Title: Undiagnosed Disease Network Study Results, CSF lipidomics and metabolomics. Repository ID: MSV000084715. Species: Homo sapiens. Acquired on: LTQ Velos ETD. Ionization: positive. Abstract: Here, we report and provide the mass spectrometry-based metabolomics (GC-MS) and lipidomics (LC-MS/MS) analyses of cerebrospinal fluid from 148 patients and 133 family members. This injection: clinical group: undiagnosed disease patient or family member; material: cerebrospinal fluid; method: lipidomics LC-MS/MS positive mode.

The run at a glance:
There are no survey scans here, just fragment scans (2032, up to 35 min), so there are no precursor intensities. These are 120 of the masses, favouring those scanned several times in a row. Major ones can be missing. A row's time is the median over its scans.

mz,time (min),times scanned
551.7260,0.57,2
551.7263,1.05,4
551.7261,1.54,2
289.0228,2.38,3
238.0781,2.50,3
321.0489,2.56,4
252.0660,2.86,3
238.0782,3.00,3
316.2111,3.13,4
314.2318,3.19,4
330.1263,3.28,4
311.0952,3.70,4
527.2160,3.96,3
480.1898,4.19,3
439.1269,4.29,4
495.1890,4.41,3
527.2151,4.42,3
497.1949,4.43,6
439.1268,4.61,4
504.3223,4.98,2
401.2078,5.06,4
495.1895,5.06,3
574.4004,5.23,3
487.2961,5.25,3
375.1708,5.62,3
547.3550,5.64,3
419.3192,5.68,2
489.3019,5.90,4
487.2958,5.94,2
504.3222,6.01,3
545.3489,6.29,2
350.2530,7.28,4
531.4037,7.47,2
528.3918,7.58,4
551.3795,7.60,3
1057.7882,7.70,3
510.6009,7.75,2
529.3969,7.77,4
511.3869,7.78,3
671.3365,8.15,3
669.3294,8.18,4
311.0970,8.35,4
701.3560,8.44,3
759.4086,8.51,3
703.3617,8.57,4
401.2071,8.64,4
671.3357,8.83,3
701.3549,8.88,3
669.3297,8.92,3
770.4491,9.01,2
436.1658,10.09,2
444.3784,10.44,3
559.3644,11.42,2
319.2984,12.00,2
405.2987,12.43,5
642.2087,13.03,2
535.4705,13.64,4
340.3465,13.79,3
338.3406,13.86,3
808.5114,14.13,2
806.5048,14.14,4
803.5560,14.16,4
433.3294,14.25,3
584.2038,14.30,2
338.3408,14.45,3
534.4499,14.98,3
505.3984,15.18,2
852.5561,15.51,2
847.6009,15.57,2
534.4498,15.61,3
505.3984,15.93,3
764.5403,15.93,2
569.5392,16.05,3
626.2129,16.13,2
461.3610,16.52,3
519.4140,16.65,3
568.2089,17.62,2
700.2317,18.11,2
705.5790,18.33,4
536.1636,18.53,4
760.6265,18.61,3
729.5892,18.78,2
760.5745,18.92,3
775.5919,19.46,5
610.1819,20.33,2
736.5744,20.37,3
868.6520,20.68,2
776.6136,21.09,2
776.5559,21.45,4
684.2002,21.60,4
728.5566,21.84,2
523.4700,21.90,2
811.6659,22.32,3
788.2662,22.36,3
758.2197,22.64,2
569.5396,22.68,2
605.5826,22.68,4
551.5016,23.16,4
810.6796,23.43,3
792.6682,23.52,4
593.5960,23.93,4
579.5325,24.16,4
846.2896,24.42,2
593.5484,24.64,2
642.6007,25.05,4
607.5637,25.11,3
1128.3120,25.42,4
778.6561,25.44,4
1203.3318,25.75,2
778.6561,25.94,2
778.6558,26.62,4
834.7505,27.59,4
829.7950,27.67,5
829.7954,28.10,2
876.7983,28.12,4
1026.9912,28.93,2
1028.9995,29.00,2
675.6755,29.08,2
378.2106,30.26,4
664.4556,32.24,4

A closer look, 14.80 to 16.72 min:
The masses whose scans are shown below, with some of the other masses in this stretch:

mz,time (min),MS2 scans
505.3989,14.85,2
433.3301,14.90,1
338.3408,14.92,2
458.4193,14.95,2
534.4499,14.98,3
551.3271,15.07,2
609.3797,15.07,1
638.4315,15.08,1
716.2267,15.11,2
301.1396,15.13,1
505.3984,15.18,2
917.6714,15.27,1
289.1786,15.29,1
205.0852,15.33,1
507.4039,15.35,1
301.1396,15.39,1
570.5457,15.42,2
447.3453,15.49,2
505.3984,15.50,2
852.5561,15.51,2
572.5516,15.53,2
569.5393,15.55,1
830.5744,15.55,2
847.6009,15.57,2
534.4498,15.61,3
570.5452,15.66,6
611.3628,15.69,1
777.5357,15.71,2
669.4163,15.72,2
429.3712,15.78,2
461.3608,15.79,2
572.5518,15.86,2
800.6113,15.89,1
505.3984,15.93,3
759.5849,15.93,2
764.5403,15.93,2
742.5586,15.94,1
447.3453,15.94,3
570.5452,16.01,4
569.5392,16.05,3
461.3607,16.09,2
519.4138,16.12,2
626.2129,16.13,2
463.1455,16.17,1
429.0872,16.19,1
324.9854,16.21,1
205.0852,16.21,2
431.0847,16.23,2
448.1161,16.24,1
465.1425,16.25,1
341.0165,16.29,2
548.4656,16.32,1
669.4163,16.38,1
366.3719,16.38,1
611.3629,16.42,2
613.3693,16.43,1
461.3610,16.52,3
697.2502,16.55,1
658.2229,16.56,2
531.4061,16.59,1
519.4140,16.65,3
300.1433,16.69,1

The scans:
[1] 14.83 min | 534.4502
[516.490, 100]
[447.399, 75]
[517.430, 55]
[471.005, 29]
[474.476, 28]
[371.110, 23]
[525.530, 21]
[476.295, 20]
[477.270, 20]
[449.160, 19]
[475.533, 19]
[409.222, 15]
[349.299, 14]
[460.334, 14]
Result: Ion formula probably C33H60NO4+. Much of the strong signal is not assigned to this ion.

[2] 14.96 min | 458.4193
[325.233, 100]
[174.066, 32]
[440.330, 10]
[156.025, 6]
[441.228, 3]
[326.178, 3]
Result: Ion formula C27H56NO4+; adduct and structure open. A better scan would help confirm this. Much of the strong signal is not assigned to this ion.

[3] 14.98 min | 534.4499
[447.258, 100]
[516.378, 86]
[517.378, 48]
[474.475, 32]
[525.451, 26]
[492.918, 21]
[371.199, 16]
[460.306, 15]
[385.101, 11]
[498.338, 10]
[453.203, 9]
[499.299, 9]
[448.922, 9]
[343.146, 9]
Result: Ion formula probably C33H60NO4+. A better scan would help confirm this. Much of the strong signal is not assigned to this ion.

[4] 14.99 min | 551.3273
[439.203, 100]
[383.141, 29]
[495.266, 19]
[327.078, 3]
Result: [M+H]+ of C34H47O4P; best candidate, uncertain: bis(2,4-ditert-butylphenyl) phenyl phosphate, CC(C)(C)c1ccc(OP(=O)(Oc2ccccc2)Oc2ccc(C(C)(C)C)cc2C(C)(C)C)c(C(C)(C)C)c1. Estimated probability 0.55.
Annotated peaks:
- 495.266 = C30H40O4P+ loss of C4H8
- 439.203 = C26H32O4P+ loss of C8H16
- 383.141 = C22H24O4P+ loss of C12H24
Structure candidates for C34H47O4P [M+H]+, most likely first:
- bis(2,4-ditert-butylphenyl) phenyl phosphate, CC(C)(C)c1ccc(OP(=O)(Oc2ccccc2)Oc2ccc(C(C)(C)C)cc2C(C)(C)C)c(C(C)(C)C)c1, p=0.55
- none of these, p=0.45

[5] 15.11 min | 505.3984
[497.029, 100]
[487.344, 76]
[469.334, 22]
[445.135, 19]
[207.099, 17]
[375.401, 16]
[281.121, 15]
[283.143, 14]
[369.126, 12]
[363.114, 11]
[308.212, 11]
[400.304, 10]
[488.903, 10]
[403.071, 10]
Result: Ion formula probably C30H53N2O4+. A better scan would help confirm this. Much of the strong signal is not assigned to this ion.

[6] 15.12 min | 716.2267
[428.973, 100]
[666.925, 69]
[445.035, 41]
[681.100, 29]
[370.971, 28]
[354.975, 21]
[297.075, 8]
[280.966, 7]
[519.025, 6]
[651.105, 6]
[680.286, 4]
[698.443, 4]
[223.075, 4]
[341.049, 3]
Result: Reads as siloxane background ion. A better scan would help confirm this. Estimated probability 0.93.

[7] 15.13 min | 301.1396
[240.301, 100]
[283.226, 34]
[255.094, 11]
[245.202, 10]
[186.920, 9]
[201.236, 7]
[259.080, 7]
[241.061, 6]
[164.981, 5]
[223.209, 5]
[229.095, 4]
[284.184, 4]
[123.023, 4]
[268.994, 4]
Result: Ion formula probably C16H22NaO4+. A better scan would help confirm this.

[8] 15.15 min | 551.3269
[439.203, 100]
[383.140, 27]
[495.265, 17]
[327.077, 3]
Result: [M+H]+ of C34H47O4P; best candidate, uncertain: bis(2,4-ditert-butylphenyl) phenyl phosphate, CC(C)(C)c1ccc(OP(=O)(Oc2ccccc2)Oc2ccc(C(C)(C)C)cc2C(C)(C)C)c(C(C)(C)C)c1. Estimated probability 0.55. Class: Organic phosphoric acids and derivatives.
Annotated peaks:
- 495.265 = C30H40O4P+ loss of C4H8
- 439.203 = C26H32O4P+ loss of C8H16
- 383.140 = C22H24O4P+ loss of C12H24
Structure candidates for C34H47O4P [M+H]+, most likely first:
- bis(2,4-ditert-butylphenyl) phenyl phosphate, CC(C)(C)c1ccc(OP(=O)(Oc2ccccc2)Oc2ccc(C(C)(C)C)cc2C(C)(C)C)c(C(C)(C)C)c1, p=0.55
- none of these, p=0.45

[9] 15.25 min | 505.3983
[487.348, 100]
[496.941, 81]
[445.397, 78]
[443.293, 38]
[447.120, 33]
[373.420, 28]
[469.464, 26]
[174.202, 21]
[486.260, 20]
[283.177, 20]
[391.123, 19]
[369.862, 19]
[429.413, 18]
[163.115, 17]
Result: Ion formula probably C30H53N2O4+. A better scan would help confirm this. Much of the strong signal is not assigned to this ion.

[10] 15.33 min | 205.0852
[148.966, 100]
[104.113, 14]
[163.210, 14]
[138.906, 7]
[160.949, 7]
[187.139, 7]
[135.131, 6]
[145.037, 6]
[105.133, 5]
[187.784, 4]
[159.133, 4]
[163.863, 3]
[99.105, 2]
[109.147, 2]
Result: Ion formula C12H13O3+; adduct and structure open. A better scan would help confirm this. Much of the strong signal is not assigned to this ion.

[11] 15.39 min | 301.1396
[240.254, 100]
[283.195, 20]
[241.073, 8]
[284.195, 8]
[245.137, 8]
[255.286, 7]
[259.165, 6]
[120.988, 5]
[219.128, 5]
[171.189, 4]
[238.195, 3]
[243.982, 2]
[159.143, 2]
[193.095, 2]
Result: Ion formula C16H22NaO4+; adduct and structure open. This ion alone may not settle the call.

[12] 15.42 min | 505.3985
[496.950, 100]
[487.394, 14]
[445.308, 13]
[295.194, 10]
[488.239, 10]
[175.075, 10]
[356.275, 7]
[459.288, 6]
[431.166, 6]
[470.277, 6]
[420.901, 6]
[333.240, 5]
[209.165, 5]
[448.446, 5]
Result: Ion formula probably C30H53N2O4+. A better scan would help confirm this. Much of the strong signal is not assigned to this ion.

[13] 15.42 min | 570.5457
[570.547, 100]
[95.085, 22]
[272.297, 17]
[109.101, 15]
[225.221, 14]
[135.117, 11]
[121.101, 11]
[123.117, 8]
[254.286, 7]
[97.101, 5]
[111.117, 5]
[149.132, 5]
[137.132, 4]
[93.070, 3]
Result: Small ions: 149.132 C11H17+, 137.132 C10H17+, 135.117 C10H15+, 123.117 C9H15+, 121.101 C9H13+, 111.117 C8H15+, 109.101 C8H13+, 97.101 C7H13+, 95.085 C7H11+, 93.070 C7H9+. No formula scored well. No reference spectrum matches.

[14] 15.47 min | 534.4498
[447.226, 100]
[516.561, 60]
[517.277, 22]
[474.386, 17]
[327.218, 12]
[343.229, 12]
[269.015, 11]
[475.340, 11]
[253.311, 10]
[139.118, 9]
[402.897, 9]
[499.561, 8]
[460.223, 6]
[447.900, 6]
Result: Ion formula probably C33H60NO4+. A better scan would help confirm this. Much of the strong signal is not assigned to this ion.

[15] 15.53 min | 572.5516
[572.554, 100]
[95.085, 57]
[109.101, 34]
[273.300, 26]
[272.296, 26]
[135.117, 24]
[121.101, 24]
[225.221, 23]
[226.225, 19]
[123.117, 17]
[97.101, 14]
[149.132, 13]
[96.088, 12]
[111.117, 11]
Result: Small ions: 149.132 C11H17+, 135.117 C10H15+, 123.117 C9H15+, 121.101 C9H13+, 111.117 C8H15+, 109.101 C8H13+, 97.101 C7H13+, 95.085 C7H11+. No formula scored well. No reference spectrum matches.

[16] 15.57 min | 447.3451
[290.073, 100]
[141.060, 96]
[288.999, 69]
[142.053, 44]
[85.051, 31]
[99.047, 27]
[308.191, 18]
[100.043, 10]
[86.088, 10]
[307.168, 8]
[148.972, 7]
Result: Ion formula probably C28H47O4+. A better scan would help confirm this. Much of the strong signal is not assigned to this ion.

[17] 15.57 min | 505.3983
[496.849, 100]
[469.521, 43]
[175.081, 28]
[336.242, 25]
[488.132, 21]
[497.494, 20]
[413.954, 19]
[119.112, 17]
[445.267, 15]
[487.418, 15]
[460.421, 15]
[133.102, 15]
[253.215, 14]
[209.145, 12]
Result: Ion formula probably C30H53N2O4+. A better scan would help confirm this. Much of the strong signal is not assigned to this ion.

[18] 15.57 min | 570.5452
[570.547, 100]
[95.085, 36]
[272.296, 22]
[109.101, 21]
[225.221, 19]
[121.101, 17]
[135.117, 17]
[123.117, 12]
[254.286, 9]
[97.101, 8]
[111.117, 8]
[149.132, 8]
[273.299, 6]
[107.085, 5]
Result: Small ions: 149.132 C11H17+, 135.117 C10H15+, 123.117 C9H15+, 121.101 C9H13+, 111.117 C8H15+, 109.101 C8H13+, 107.085 C8H11+, 97.101 C7H13+, 95.085 C7H11+. No formula scored well. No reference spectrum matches.

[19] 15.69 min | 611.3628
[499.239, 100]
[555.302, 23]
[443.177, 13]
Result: Ion formula probably C40H52O3P+. Estimated probability 0.66.
Annotated peaks:
- 555.302 = C36H44O3P+ loss of C4H8
- 499.239 = C32H36O3P+ loss of C8H16
- 443.177 = C28H28O3P+ loss of C12H24
Structure candidates for C40H51O3P [M+H]+, most likely first:
- CC(C)(C)c1ccc(OP(Oc2ccc(-c3ccccc3)cc2)Oc2ccc(C(C)(C)C)cc2C(C)(C)C)c(C(C)(C)C)c1 (in silico), p=0.10
- none of these, p=0.90

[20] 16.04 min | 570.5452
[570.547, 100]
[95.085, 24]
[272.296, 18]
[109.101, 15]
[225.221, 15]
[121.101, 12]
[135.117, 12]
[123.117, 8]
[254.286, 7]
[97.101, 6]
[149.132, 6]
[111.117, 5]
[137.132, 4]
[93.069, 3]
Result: Small ions: 149.132 C11H17+, 137.132 C10H17+, 135.117 C10H15+, 123.117 C9H15+, 121.101 C9H13+, 111.117 C8H15+, 109.101 C8H13+, 97.101 C7H13+, 95.085 C7H11+, 93.069 C7H9+. No formula scored well. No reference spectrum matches.

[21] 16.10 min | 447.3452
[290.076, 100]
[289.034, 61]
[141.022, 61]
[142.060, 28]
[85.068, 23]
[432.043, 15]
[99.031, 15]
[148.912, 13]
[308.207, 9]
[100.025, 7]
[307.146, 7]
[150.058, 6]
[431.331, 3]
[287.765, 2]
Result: Ion formula probably C28H47O4+. A better scan would help confirm this. Much of the strong signal is not assigned to this ion.

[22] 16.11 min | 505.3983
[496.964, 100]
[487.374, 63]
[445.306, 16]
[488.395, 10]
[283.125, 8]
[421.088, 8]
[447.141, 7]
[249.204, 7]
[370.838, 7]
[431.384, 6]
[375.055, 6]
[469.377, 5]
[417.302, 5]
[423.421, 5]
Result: Ion formula probably C30H53N2O4+. A better scan would help confirm this. Much of the strong signal is not assigned to this ion.

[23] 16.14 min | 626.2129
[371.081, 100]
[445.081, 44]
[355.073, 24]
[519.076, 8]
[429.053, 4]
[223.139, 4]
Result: Reads as siloxane background ion. A better scan would help confirm this. Estimated probability 0.93.

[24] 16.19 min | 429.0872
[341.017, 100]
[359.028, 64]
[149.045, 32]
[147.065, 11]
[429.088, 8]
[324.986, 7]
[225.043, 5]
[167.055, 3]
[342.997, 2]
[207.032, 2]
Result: Reads as siloxane background ion. Estimated probability 0.95.

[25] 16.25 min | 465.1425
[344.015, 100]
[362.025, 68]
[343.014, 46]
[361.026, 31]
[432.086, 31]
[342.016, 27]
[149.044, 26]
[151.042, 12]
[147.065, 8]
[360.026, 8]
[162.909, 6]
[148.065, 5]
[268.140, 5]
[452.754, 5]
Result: Small ions: 149.044 C5H9O5+, 147.065 C6H11O4+. No formula scored well. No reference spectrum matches.

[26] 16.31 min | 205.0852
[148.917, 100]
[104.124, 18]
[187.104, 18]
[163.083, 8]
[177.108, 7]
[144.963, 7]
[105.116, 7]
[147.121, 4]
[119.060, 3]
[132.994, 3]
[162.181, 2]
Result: Ion formula probably C12H13O3+. A better scan would help confirm this. Much of the strong signal is not assigned to this ion.

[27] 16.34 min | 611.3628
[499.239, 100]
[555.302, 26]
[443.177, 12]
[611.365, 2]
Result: Ion formula probably C40H52O3P+. Estimated probability 0.66.
Annotated peaks:
- 611.365 = C40H52O3P+ precursor
- 555.302 = C36H44O3P+ loss of C4H8
- 499.239 = C32H36O3P+ loss of C8H16
- 443.177 = C28H28O3P+ loss of C12H24
Structure candidates for C40H51O3P [M+H]+, most likely first:
- CC(C)(C)c1ccc(OP(Oc2ccc(-c3ccccc3)cc2)Oc2ccc(C(C)(C)C)cc2C(C)(C)C)c(C(C)(C)C)c1 (in silico), p=0.10
- none of these, p=0.90

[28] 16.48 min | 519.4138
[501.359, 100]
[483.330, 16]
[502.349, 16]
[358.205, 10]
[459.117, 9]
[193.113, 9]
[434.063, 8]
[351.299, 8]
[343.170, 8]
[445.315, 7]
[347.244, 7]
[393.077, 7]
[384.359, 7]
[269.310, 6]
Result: Ion formula probably C31H55N2O4+. A better scan would help confirm this. Much of the strong signal is not assigned to this ion.

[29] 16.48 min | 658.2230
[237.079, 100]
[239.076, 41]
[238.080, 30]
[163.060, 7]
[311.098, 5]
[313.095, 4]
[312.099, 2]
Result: Candidate ion formulas, none certain: C40H36NO6S+, score 0.30. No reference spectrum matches.

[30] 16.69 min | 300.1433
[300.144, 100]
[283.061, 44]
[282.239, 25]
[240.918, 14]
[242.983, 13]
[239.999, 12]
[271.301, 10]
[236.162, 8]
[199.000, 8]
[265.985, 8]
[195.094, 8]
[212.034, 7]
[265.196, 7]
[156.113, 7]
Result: Small ions: 156.113 C7H14N3O+. No formula scored well. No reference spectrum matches.

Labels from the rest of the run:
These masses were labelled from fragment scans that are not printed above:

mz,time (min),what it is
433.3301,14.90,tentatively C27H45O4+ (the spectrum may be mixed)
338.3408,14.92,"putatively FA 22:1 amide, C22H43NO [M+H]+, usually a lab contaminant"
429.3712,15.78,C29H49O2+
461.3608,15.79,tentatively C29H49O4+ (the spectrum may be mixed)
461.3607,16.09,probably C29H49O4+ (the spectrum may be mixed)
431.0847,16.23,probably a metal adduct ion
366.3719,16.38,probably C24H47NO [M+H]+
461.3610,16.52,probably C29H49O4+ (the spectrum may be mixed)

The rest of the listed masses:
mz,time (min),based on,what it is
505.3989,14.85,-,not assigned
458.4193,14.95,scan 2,probably C27H56NO4+ (the spectrum may be mixed)
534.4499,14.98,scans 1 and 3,tentatively C33H60NO4+ (the spectrum may be mixed)
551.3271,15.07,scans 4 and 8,"tentatively bis(2,4-ditert-butylphenyl) phenyl phosphate, C34H47O4P [M+H]+, usually a lab contaminant"
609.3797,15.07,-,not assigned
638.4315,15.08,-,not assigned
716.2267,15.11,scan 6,probably a siloxane background ion
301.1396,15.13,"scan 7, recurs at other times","tentatively C16H22NaO4+ (perhaps background, or a peak's tail)"
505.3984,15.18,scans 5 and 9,tentatively C30H53N2O4+ (the spectrum may be mixed)
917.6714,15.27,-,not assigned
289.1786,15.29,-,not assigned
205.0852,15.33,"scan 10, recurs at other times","probably C12H13O3+ (the spectrum may be mixed) (perhaps background, or a peak's tail)"
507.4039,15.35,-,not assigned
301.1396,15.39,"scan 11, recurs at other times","probably C16H22NaO4+ (perhaps background, or a peak's tail)"
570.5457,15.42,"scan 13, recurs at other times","not assigned (perhaps background, or a peak's tail)"
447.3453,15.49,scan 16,tentatively C28H47O4+ (the spectrum may be mixed)
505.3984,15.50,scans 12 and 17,tentatively C30H53N2O4+ (the spectrum may be mixed)
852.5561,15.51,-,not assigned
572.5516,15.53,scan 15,not assigned
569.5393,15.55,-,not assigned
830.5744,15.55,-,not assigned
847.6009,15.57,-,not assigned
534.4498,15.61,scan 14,tentatively C33H60NO4+ (the spectrum may be mixed)
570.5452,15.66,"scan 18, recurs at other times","not assigned (perhaps background, or a peak's tail)"
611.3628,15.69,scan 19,tentatively C40H52O3P+
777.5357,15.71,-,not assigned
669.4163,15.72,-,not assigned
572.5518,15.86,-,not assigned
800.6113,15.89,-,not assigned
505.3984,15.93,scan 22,tentatively C30H53N2O4+ (the spectrum may be mixed)
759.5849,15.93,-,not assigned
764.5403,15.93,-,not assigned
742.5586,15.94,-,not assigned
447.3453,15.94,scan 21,tentatively C28H47O4+ (the spectrum may be mixed)
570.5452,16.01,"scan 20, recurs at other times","not assigned (perhaps background, or a peak's tail)"
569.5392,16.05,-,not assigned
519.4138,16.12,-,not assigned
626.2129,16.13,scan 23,probably a siloxane background ion
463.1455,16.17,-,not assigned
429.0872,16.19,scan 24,probably a siloxane background ion
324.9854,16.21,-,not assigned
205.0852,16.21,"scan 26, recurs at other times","tentatively C12H13O3+ (the spectrum may be mixed) (perhaps background, or a peak's tail)"
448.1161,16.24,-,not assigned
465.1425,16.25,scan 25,not assigned
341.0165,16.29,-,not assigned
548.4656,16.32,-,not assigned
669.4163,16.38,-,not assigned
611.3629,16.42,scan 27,tentatively C40H52O3P+
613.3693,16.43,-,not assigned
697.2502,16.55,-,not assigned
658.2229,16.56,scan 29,not assigned
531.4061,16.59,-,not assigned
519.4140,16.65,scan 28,tentatively C31H55N2O4+ (the spectrum may be mixed)
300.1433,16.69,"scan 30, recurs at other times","not assigned (perhaps background, or a peak's tail)"